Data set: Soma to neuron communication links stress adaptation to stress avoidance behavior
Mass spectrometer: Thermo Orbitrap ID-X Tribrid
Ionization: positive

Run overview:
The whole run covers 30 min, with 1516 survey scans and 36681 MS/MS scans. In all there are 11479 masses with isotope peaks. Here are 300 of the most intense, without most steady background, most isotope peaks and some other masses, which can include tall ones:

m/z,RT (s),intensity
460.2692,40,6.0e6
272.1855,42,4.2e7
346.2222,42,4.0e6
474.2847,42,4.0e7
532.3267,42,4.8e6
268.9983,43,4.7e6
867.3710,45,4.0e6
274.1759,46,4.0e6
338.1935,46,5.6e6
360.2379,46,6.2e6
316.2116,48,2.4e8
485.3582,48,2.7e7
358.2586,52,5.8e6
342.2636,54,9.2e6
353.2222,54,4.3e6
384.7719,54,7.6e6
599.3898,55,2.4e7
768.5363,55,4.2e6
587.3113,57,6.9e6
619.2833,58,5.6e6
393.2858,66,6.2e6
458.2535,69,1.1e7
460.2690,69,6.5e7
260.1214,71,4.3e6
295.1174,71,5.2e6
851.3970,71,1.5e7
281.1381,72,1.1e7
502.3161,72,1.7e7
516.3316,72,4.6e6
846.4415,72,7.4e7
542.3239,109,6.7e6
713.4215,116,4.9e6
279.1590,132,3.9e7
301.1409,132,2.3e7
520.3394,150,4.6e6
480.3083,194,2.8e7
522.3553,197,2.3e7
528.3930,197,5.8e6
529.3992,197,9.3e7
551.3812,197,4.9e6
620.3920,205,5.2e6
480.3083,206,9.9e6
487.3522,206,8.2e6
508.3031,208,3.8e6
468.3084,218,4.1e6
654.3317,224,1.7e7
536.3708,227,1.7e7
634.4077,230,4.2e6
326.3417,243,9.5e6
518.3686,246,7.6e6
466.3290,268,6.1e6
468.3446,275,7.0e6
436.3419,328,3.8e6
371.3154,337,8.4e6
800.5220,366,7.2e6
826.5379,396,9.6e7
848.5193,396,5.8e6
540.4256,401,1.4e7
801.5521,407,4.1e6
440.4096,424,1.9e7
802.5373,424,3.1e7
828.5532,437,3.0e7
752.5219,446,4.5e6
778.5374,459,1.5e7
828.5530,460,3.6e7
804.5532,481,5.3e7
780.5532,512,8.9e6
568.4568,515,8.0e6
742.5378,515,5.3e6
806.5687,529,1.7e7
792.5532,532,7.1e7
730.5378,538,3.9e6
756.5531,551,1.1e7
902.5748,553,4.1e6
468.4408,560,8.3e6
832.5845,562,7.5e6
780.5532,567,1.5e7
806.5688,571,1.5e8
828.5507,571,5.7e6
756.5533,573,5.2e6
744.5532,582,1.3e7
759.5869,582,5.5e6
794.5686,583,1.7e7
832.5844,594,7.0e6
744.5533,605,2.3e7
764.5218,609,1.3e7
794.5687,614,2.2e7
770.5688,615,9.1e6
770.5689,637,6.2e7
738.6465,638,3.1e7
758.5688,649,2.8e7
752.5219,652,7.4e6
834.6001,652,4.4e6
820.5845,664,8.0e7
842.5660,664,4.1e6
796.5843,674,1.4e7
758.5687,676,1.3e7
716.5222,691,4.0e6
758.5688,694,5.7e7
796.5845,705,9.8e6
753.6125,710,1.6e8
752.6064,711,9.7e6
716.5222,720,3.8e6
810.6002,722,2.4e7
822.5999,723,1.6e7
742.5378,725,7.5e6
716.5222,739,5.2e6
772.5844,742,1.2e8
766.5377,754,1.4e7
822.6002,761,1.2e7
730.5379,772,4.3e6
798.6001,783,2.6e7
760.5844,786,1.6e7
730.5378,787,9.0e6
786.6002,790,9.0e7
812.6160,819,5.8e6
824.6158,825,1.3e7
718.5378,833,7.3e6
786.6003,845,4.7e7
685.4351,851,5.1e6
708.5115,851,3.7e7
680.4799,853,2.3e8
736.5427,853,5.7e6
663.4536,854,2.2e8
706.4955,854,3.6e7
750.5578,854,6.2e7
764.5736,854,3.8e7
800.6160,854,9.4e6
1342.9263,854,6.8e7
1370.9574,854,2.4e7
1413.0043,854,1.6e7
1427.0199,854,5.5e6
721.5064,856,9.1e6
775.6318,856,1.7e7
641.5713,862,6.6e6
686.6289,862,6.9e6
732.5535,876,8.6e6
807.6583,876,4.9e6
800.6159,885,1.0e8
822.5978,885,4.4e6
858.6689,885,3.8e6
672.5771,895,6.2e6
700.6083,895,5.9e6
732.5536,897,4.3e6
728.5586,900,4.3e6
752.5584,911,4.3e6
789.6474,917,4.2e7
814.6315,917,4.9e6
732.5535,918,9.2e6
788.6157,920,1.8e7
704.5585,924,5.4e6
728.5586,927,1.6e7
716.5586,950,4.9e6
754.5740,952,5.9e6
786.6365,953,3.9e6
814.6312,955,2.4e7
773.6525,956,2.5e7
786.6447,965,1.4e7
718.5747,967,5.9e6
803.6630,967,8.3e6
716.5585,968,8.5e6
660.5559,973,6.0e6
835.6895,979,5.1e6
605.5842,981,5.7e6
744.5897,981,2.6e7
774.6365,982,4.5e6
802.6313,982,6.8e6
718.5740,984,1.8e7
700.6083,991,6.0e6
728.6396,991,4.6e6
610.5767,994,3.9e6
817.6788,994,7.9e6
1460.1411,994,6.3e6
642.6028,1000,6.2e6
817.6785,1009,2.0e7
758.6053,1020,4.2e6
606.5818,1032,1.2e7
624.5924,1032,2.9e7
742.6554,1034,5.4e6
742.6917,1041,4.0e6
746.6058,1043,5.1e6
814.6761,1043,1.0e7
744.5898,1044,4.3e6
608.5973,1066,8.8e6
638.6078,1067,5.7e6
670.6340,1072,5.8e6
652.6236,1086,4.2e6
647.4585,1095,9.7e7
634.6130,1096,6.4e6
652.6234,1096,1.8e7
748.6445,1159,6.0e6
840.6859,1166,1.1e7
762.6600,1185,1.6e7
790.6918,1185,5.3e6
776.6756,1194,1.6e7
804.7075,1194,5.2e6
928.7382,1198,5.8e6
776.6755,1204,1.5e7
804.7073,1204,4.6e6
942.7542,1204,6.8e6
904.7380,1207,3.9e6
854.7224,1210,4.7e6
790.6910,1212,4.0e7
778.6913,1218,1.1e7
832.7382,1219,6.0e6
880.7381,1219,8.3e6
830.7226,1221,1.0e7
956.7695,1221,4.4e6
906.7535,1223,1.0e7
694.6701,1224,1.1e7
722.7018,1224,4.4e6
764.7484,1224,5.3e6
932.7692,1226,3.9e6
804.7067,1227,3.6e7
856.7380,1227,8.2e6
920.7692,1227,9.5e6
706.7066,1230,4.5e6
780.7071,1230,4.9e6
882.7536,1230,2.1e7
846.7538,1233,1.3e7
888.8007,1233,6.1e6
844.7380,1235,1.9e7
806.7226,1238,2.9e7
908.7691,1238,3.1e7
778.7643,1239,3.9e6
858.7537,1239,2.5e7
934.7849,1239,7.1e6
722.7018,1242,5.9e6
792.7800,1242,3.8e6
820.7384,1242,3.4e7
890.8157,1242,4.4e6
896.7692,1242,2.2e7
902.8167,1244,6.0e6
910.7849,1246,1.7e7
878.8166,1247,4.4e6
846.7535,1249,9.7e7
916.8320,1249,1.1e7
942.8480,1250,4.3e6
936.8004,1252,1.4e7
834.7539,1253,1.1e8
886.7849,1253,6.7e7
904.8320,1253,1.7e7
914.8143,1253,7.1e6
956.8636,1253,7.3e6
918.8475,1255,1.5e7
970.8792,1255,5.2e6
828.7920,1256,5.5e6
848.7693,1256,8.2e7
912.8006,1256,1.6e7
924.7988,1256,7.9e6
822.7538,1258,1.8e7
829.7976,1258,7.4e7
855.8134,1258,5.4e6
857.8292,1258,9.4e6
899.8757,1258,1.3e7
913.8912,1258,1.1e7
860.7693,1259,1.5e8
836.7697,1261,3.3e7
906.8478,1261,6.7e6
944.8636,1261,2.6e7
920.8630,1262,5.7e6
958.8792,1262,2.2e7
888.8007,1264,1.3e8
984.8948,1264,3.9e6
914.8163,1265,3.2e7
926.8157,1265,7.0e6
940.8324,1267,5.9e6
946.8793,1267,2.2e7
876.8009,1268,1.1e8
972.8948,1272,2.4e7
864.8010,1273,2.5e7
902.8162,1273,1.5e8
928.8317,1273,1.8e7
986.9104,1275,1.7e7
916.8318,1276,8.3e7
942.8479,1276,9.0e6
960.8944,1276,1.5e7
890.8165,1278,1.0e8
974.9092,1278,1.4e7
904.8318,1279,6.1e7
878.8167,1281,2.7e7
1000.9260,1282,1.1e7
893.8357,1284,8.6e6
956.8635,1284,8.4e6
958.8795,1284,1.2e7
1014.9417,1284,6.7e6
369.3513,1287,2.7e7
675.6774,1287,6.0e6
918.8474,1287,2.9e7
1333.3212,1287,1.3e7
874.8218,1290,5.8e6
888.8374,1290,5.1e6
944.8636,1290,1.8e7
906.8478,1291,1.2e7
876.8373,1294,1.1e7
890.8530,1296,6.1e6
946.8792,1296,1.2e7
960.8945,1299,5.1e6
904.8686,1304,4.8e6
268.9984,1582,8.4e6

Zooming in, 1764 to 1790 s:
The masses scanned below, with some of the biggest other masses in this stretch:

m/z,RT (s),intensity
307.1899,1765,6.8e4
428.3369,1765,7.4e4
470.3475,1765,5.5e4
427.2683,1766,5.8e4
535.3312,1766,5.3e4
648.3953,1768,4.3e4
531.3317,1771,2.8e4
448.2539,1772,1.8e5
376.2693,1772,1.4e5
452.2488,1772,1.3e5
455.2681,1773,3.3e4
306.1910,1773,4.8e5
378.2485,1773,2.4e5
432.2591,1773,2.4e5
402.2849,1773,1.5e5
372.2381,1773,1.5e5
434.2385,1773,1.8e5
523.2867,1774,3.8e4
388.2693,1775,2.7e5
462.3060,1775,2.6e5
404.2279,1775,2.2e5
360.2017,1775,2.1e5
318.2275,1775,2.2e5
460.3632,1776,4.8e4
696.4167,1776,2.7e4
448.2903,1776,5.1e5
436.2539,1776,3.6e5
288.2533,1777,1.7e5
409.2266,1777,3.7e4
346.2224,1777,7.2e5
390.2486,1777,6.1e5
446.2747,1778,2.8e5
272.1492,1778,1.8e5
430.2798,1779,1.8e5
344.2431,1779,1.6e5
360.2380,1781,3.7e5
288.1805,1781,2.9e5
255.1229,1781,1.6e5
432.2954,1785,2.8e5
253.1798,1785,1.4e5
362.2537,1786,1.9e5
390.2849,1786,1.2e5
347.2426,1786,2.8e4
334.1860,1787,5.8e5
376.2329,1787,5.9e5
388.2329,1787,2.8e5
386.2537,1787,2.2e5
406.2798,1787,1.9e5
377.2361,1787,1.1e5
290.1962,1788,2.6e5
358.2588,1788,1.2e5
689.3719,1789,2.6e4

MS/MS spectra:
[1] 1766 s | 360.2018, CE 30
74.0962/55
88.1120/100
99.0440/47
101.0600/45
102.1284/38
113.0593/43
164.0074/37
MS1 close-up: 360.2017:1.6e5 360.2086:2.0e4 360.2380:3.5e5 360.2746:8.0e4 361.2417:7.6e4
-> Tentative composition C17H30NO7+. This scan alone may not settle the call. Confidence 0.83. The spectrum may be mixed.
Peaks:
m/z 74.0962 C4H12N+
m/z 88.1120 C5H14N+
m/z 99.0440 C5H7O2+
m/z 101.0600 C5H9O2+
m/z 102.1284 C6H16N+
m/z 113.0593 C6H9O2+

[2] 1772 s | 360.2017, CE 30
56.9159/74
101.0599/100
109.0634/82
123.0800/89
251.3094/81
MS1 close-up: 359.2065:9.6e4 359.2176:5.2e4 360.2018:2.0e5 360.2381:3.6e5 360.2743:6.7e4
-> Tentative composition C17H30NO7+. This scan alone may not settle the call. The spectrum may be mixed.

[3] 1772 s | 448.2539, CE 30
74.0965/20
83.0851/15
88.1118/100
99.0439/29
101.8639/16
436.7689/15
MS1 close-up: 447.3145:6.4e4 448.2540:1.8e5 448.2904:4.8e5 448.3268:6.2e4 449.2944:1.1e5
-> By mass alone: 99.0439 C5H7O2+, 88.1118 C5H14N+, 83.0851 C6H11+, 74.0965 C4H12N+. No formula scored well. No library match. The spectrum may be mixed.

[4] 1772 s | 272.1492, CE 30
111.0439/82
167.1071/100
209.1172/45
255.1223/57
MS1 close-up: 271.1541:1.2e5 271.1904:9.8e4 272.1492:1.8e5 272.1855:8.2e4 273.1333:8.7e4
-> Tentative composition C13H22NO5+. Confidence 0.83.
Peaks:
m/z 111.0439 C6H7O2+
m/z 167.1071 C10H15O2+
m/z 209.1172 C12H17O3+ loss of CH5NO2
m/z 255.1223 C13H19O5+ loss of NH3

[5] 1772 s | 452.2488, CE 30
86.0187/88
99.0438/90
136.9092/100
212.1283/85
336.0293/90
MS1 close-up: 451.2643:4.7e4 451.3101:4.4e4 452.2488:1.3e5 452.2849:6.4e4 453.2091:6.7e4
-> Tentative composition C20H38NO10+. This ion alone may not settle the call. Some main peaks are unassigned, so the spectrum may be mixed.

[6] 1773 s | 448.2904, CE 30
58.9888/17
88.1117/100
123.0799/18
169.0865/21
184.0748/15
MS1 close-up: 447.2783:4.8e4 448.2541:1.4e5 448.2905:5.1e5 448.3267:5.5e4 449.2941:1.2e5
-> Candidate ion formulas, none certain: C22H42NO8+ 0.75. Under C22H42NO8+: fragment formulas: 184.0748 C12H10NO+, 169.0865 C9H13O3+, 123.0799 C8H11O+. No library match.

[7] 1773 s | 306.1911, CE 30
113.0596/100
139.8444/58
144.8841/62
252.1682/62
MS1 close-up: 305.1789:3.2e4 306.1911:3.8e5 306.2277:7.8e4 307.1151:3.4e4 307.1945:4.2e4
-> Tentative composition C14H28NO6+. This scan alone may not settle the call. Some main peaks are unassigned, so the spectrum may be mixed.

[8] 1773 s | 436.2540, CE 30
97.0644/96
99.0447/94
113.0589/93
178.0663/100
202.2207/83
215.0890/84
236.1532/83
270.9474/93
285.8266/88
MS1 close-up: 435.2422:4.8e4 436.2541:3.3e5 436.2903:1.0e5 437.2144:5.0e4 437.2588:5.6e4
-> Tentative composition C20H38NO9+. This ion alone may not settle the call. Some main peaks are unassigned, so the spectrum may be mixed.

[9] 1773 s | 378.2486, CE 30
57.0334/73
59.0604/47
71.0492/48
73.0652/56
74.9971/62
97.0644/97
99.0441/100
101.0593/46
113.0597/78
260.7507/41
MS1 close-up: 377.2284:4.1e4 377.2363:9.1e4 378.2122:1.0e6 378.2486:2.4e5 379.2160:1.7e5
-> Ion formula C18H36NO7+; adduct and structure open. This scan alone may not settle the call. Confidence 0.94. The spectrum may be mixed.
Peaks:
m/z 57.0334 C3H5O+
m/z 71.0492 C4H7O+
m/z 73.0652 C4H9O+
m/z 97.0644 C6H9O+
m/z 99.0441 C5H7O2+
m/z 101.0593 C5H9O2+
m/z 113.0597 C6H9O2+

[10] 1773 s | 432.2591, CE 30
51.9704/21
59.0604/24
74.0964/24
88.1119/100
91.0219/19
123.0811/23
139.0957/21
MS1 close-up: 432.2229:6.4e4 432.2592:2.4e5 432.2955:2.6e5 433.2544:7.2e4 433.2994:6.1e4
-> By mass alone: 88.1119 C5H14N+, 74.0964 C4H12N+, 59.0604 C2H7N2+. No formula scored well. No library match. The spectrum may be mixed.

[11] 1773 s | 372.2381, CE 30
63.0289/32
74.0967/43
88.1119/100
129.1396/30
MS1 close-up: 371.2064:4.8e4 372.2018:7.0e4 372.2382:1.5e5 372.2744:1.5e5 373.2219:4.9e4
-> Tentative composition C19H34NO6+. This ion alone may not settle the call. Confidence 0.67. The spectrum may be mixed.
Peaks:
m/z 74.0967 C4H12N+
m/z 88.1119 C5H14N+

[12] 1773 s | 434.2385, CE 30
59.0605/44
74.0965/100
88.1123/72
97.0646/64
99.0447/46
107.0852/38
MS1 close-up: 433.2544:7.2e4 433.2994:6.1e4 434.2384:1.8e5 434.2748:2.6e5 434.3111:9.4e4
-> Tentative composition C20H36NO9+. This scan alone may not settle the call. Confidence 0.77. The spectrum may be mixed.
Peaks:
m/z 74.0965 C4H12N+
m/z 88.1123 C5H14N+
m/z 97.0646 C6H9O+
m/z 99.0447 C5H7O2+
m/z 107.0852 C8H11+

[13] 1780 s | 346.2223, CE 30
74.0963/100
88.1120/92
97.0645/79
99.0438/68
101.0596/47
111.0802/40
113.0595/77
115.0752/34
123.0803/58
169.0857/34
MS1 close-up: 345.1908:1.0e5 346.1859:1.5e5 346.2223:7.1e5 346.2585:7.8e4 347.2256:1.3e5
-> Tentative composition C17H32NO6+. This scan alone may not settle the call. Confidence 0.89.
Peaks:
m/z 74.0963 C4H12N+
m/z 88.1120 C5H14N+
m/z 97.0645 C6H9O+
m/z 99.0438 C5H7O2+
m/z 101.0596 C5H9O2+
m/z 111.0802 C7H11O+
m/z 113.0595 C6H9O2+
m/z 115.0752 C6H11O2+
m/z 123.0803 C8H11O+
m/z 169.0857 C9H13O3+

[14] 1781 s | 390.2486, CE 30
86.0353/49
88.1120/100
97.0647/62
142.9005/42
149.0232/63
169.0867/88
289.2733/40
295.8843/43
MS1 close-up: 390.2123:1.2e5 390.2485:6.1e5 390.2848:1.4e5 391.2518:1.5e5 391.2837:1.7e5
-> Tentative composition C19H36NO7+. This scan alone may not settle the call. Confidence 0.88.
Peaks:
m/z 88.1120 C5H14N+
m/z 97.0647 C6H9O+
m/z 149.0232 C8H5O3+

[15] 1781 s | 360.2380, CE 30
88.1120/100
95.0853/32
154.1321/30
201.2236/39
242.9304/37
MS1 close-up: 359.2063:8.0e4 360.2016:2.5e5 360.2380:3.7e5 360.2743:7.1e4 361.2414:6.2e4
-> Tentative composition C18H34NO6+. This scan alone may not settle the call. Confidence 0.89. The spectrum may be mixed.
Peaks:
m/z 88.1120 C5H14N+
m/z 95.0853 C7H11+

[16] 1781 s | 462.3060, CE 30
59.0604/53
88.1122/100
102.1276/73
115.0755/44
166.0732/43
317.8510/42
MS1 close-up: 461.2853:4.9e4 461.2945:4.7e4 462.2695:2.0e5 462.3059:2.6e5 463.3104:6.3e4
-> Tentative composition C23H44NO8+. This ion alone may not settle the call. Confidence 0.56. The spectrum may be mixed.
Peaks:
m/z 88.1122 C5H14N+
m/z 102.1276 C6H16N+
m/z 115.0755 C6H11O2+

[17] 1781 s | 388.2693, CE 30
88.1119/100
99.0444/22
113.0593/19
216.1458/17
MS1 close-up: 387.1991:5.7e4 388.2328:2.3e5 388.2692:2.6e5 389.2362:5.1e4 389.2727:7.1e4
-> Tentative composition C20H38NO6+. This scan alone may not settle the call. Confidence 0.88. The spectrum may be mixed.
Peaks:
m/z 88.1119 C5H14N+
m/z 99.0444 C5H7O2+
m/z 113.0593 C6H9O2+

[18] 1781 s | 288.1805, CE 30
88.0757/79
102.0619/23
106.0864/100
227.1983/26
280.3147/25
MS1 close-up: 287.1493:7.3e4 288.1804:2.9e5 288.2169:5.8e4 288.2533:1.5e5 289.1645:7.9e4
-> Tentative composition C14H26NO5+. Confidence 0.88.
Peaks:
m/z 88.0757 C4H10NO+
m/z 106.0864 C4H12NO2+

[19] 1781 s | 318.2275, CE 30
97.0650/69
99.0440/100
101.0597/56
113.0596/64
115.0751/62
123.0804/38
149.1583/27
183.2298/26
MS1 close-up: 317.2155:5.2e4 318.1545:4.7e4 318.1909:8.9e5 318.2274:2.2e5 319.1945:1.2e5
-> Tentative composition C16H32NO5+. Confidence 0.83. The spectrum may be mixed.
Peaks:
m/z 97.0650 C6H9O+
m/z 99.0440 C5H7O2+
m/z 101.0597 C5H9O2+
m/z 113.0596 C6H9O2+
m/z 115.0751 C6H11O2+
m/z 123.0804 C8H11O+

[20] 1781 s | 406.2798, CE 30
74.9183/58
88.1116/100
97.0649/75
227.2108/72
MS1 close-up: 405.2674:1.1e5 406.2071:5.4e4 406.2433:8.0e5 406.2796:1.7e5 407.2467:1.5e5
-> Tentative composition C20H40NO7+. This scan alone may not settle the call. Confidence 0.71. The spectrum may be mixed.
Peaks:
m/z 88.1116 C5H14N+
m/z 97.0649 C6H9O+

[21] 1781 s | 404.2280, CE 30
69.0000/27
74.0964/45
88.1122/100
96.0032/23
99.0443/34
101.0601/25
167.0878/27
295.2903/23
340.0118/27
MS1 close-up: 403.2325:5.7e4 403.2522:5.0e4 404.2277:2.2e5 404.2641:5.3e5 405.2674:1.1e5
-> By mass alone: 99.0443 C5H7O2+, 88.1122 C5H14N+, 74.0964 C4H12N+. No formula scored well. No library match. The spectrum may be mixed.

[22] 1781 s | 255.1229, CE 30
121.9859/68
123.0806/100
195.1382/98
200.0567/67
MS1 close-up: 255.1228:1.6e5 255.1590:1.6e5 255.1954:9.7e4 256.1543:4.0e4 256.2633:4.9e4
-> Tentative composition C13H19O5+. This scan alone may not settle the call. Confidence 0.77. The spectrum may be mixed.
Peaks:
m/z 123.0806 C8H11O+

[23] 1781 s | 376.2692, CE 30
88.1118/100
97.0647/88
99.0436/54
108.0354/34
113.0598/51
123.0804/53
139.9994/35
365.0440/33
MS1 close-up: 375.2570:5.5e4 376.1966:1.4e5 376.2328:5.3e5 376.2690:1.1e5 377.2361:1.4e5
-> Tentative composition C19H38NO6+. Confidence 0.62. The spectrum may be mixed.
Peaks:
m/z 88.1118 C5H14N+
m/z 97.0647 C6H9O+
m/z 99.0436 C5H7O2+
m/z 113.0598 C6H9O2+
m/z 123.0804 C8H11O+

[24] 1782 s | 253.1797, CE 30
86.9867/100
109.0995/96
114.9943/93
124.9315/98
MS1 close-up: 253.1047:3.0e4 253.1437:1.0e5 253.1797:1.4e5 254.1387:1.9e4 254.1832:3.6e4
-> Ion formula C15H25O3+; adduct and structure open. This scan alone may not settle the call. Some main peaks are unassigned, so the spectrum may be mixed. The spectrum may be mixed.

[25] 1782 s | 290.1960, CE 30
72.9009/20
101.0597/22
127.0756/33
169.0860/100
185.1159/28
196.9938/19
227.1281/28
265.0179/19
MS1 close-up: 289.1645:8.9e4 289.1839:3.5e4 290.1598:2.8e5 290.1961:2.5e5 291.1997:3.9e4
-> Ion C14H28NO5+, likely [M+NH4]+ of C14H24O5; structure open. Some main peaks are unassigned, so the spectrum may be mixed. The spectrum may be mixed.

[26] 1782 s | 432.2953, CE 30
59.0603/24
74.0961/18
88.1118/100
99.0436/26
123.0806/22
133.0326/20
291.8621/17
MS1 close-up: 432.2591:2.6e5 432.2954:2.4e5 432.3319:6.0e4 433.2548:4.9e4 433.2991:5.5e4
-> Tentative composition C22H42NO7+. This scan alone may not settle the call. Confidence 0.88. The spectrum may be mixed.
Peaks:
m/z 74.0961 C4H12N+
m/z 88.1118 C5H14N+
m/z 99.0436 C5H7O2+
m/z 123.0806 C8H11O+

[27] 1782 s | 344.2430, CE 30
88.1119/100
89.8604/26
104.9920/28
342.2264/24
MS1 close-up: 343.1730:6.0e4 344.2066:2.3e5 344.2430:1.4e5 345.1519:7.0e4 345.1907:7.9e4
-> Tentative composition C18H34NO5+. Confidence 0.72. The spectrum may be mixed.
Peaks:
m/z 88.1119 C5H14N+

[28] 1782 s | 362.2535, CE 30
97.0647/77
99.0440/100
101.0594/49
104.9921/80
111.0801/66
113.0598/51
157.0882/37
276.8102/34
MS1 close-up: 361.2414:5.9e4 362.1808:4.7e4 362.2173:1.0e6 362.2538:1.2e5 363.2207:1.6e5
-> Tentative composition C18H36NO6+. Confidence 0.85. The spectrum may be mixed.
Peaks:
m/z 97.0647 C6H9O+
m/z 99.0440 C5H7O2+
m/z 101.0594 C5H9O2+
m/z 111.0801 C7H11O+
m/z 113.0598 C6H9O2+
m/z 157.0882 C11H11N+•

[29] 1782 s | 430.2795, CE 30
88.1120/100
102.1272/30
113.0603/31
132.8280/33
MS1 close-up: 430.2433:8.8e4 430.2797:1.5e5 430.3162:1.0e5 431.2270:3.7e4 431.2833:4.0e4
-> Tentative composition C22H40NO7+. This ion alone may not settle the call. Confidence 0.69. The spectrum may be mixed.
Peaks:
m/z 88.1120 C5H14N+
m/z 102.1272 C6H16N+
m/z 113.0603 C6H9O2+

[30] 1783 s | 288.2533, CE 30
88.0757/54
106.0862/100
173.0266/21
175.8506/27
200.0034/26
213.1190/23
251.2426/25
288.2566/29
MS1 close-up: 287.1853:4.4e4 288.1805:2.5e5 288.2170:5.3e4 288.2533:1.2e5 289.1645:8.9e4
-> Tentatively Lauryl diethanolamide, CCCCCCCCCCCC(=O)N(CCO)CCO or a related isomer (C16H33NO3, [M+H]+). Confidence 0.65. The spectrum may be mixed.
Ranked candidates for C16H33NO3 [M+H]+:
Lauryl diethanolamide, CCCCCCCCCCCC(=O)N(CCO)CCO, p=0.47
none of these, p=0.53
Peaks:
m/z 88.0757 C4H10NO+
m/z 106.0862 C4H12NO2+

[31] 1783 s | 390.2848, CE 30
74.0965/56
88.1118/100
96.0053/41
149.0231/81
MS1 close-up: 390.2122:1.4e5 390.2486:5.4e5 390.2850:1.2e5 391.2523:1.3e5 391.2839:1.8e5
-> Tentative composition C20H40NO6+. This scan alone may not settle the call. Confidence 0.83. The spectrum may be mixed.
Peaks:
m/z 74.0965 C4H12N+
m/z 88.1118 C5H14N+
m/z 149.0231 C8H5O3+

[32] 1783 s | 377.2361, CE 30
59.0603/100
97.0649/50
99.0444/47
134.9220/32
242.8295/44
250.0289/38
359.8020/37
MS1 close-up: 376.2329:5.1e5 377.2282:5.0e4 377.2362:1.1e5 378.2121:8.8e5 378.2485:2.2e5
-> Tentative composition C18H34NO7+. What was isolated is the M+1 isotope of that ion. The spectrum may be mixed.

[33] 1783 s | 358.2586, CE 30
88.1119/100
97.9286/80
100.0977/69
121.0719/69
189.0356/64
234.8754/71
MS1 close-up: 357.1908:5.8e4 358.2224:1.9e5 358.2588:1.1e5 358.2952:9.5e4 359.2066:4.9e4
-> Tentative composition C19H36NO5+. This scan alone may not settle the call. The spectrum may be mixed.

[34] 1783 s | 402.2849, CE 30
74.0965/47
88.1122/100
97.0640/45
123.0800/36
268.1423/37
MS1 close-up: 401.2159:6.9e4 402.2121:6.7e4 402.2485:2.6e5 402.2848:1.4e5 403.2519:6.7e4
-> Tentative composition C21H40NO6+. Confidence 0.72. The spectrum may be mixed.
Peaks:
m/z 74.0965 C4H12N+
m/z 88.1122 C5H14N+
m/z 97.0640 C6H9O+
m/z 123.0800 C8H11O+

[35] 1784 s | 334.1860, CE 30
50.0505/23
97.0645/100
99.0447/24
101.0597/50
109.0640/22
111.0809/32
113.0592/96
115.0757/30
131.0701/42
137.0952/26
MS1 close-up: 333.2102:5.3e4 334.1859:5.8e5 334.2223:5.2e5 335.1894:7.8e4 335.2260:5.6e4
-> Ion C15H28NO7+, likely [M+NH4]+ of C15H24O7; structure open. Confidence 0.79. The spectrum may be mixed.
Peaks:
m/z 97.0645 C6H9O+
m/z 99.0447 C5H7O2+
m/z 101.0597 C5H9O2+
m/z 109.0640 C7H9O+
m/z 111.0809 C7H11O+
m/z 113.0592 C6H9O2+
m/z 115.0757 C6H11O2+
m/z 131.0701 C6H11O3+
m/z 137.0952 C9H13O+

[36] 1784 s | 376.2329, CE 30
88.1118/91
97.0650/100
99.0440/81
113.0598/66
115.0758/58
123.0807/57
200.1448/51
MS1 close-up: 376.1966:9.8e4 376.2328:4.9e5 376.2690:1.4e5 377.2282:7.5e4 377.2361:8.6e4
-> Tentative composition C18H34NO7+. Confidence 0.67.
Peaks:
m/z 88.1118 C5H14N+
m/z 97.0650 C6H9O+
m/z 99.0440 C5H7O2+
m/z 113.0598 C6H9O2+
m/z 115.0758 C6H11O2+
m/z 123.0807 C8H11O+

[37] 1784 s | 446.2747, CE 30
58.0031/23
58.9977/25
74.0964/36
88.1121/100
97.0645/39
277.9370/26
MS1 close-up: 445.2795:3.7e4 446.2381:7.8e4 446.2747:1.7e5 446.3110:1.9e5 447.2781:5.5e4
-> Tentative composition C22H40NO8+. This scan alone may not settle the call. Confidence 0.88. The spectrum may be mixed.
Peaks:
m/z 74.0964 C4H12N+
m/z 88.1121 C5H14N+
m/z 97.0645 C6H9O+

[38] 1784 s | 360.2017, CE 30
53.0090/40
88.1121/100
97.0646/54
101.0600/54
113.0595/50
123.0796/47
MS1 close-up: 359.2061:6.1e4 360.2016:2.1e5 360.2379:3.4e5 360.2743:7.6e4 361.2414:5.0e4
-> Tentative composition C17H30NO7+. This scan alone may not settle the call. Confidence 0.87. The spectrum may be mixed.
Peaks:
m/z 88.1121 C5H14N+
m/z 97.0646 C6H9O+
m/z 101.0600 C5H9O2+
m/z 113.0595 C6H9O2+
m/z 123.0796 C8H11O+

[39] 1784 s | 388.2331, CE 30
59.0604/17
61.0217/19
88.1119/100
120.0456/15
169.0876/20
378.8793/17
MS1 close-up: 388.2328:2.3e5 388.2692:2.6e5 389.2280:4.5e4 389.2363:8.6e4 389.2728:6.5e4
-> Tentative composition C19H34NO7+. This scan alone may not settle the call. Confidence 0.86. The spectrum may be mixed.
Peaks:
m/z 88.1119 C5H14N+
m/z 169.0876 C12H11N+•

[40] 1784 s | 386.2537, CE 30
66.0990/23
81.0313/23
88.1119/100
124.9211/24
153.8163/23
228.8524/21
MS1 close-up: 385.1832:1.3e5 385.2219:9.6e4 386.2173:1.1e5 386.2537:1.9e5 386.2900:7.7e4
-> Tentative composition C20H36NO6+. This scan alone may not settle the call. Some main peaks are unassigned, so the spectrum may be mixed. The spectrum may be mixed.

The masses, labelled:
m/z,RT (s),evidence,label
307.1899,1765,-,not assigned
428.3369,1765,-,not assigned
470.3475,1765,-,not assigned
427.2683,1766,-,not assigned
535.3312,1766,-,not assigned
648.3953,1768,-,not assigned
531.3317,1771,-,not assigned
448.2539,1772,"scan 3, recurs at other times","not assigned (perhaps background, or a peak's tail)"
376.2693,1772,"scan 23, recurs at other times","tentatively C19H38NO6+ (the spectrum may be mixed) (perhaps background, or a peak's tail)"
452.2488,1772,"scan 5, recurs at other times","tentatively C20H38NO10+ (the spectrum may be mixed) (perhaps background, or a peak's tail)"
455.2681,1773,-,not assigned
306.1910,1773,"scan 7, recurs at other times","tentatively C14H28NO6+ (the spectrum may be mixed) (perhaps background, or a peak's tail)"
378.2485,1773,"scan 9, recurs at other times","probably C18H36NO7+ (the spectrum may be mixed) (perhaps background, or a peak's tail)"
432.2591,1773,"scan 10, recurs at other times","not assigned (perhaps background, or a peak's tail)"
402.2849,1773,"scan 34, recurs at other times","tentatively C21H40NO6+ (the spectrum may be mixed) (perhaps background, or a peak's tail)"
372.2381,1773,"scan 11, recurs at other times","tentatively C19H34NO6+ (the spectrum may be mixed) (perhaps background, or a peak's tail)"
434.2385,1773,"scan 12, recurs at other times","tentatively C20H36NO9+ (the spectrum may be mixed) (perhaps background, or a peak's tail)"
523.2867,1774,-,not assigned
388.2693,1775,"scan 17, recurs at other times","tentatively C20H38NO6+ (the spectrum may be mixed) (perhaps background, or a peak's tail)"
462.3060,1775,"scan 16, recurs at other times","tentatively C23H44NO8+ (the spectrum may be mixed) (perhaps background, or a peak's tail)"
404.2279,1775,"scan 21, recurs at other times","not assigned (perhaps background, or a peak's tail)"
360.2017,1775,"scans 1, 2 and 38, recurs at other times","tentatively C17H30NO7+ (the spectrum may be mixed) (perhaps background, or a peak's tail)"
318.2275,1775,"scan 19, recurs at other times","tentatively C16H32NO5+ (the spectrum may be mixed) (perhaps background, or a peak's tail)"
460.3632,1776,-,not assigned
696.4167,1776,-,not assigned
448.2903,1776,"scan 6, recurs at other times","not assigned (perhaps background, or a peak's tail)"
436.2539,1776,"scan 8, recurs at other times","tentatively C20H38NO9+ (the spectrum may be mixed) (perhaps background, or a peak's tail)"
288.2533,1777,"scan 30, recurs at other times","tentatively Lauryl diethanolamide or an isomer, C16H33NO3 [M+H]+ (the spectrum may be mixed), usually a lab contaminant (perhaps background, or a peak's tail)"
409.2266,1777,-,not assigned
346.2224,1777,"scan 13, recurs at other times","tentatively C17H32NO6+ (perhaps background, or a peak's tail)"
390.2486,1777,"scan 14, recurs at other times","tentatively C19H36NO7+ (perhaps background, or a peak's tail)"
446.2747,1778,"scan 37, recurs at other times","tentatively C22H40NO8+ (the spectrum may be mixed) (perhaps background, or a peak's tail)"
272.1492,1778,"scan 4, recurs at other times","tentatively C13H22NO5+ (perhaps background, or a peak's tail)"
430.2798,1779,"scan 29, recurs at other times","tentatively C22H40NO7+ (the spectrum may be mixed) (perhaps background, or a peak's tail)"
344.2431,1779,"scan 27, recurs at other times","tentatively C18H34NO5+ (the spectrum may be mixed) (perhaps background, or a peak's tail)"
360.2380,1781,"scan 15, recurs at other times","tentatively C18H34NO6+ (the spectrum may be mixed) (perhaps background, or a peak's tail)"
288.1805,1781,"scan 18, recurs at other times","tentatively C14H26NO5+ (perhaps background, or a peak's tail)"
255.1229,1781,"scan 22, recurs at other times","tentatively C13H19O5+ (the spectrum may be mixed) (perhaps background, or a peak's tail)"
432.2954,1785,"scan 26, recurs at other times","tentatively C22H42NO7+ (the spectrum may be mixed) (perhaps background, or a peak's tail)"
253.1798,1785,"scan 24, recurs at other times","probably C15H25O3+ (the spectrum may be mixed) (perhaps background, or a peak's tail)"
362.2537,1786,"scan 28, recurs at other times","tentatively C18H36NO6+ (the spectrum may be mixed) (perhaps background, or a peak's tail)"
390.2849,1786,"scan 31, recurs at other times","tentatively C20H40NO6+ (the spectrum may be mixed) (perhaps background, or a peak's tail)"
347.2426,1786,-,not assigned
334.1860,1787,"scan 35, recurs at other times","probably C15H24O7 [M+NH4]+ (the spectrum may be mixed) (perhaps background, or a peak's tail)"
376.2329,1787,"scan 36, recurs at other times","tentatively C18H34NO7+ (perhaps background, or a peak's tail)"
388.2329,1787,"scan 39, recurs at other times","tentatively C19H34NO7+ (the spectrum may be mixed) (perhaps background, or a peak's tail)"
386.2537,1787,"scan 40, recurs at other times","tentatively C20H36NO6+ (the spectrum may be mixed) (perhaps background, or a peak's tail)"
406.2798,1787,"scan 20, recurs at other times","tentatively C20H40NO7+ (the spectrum may be mixed) (perhaps background, or a peak's tail)"
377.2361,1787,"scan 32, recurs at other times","perhaps an isotope peak of C18H34NO7+ (perhaps background, or a peak's tail)"
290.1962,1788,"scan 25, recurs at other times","probably C14H24O5 [M+NH4]+ (the spectrum may be mixed) (perhaps background, or a peak's tail)"
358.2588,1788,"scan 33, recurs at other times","tentatively C19H36NO5+ (the spectrum may be mixed) (perhaps background, or a peak's tail)"
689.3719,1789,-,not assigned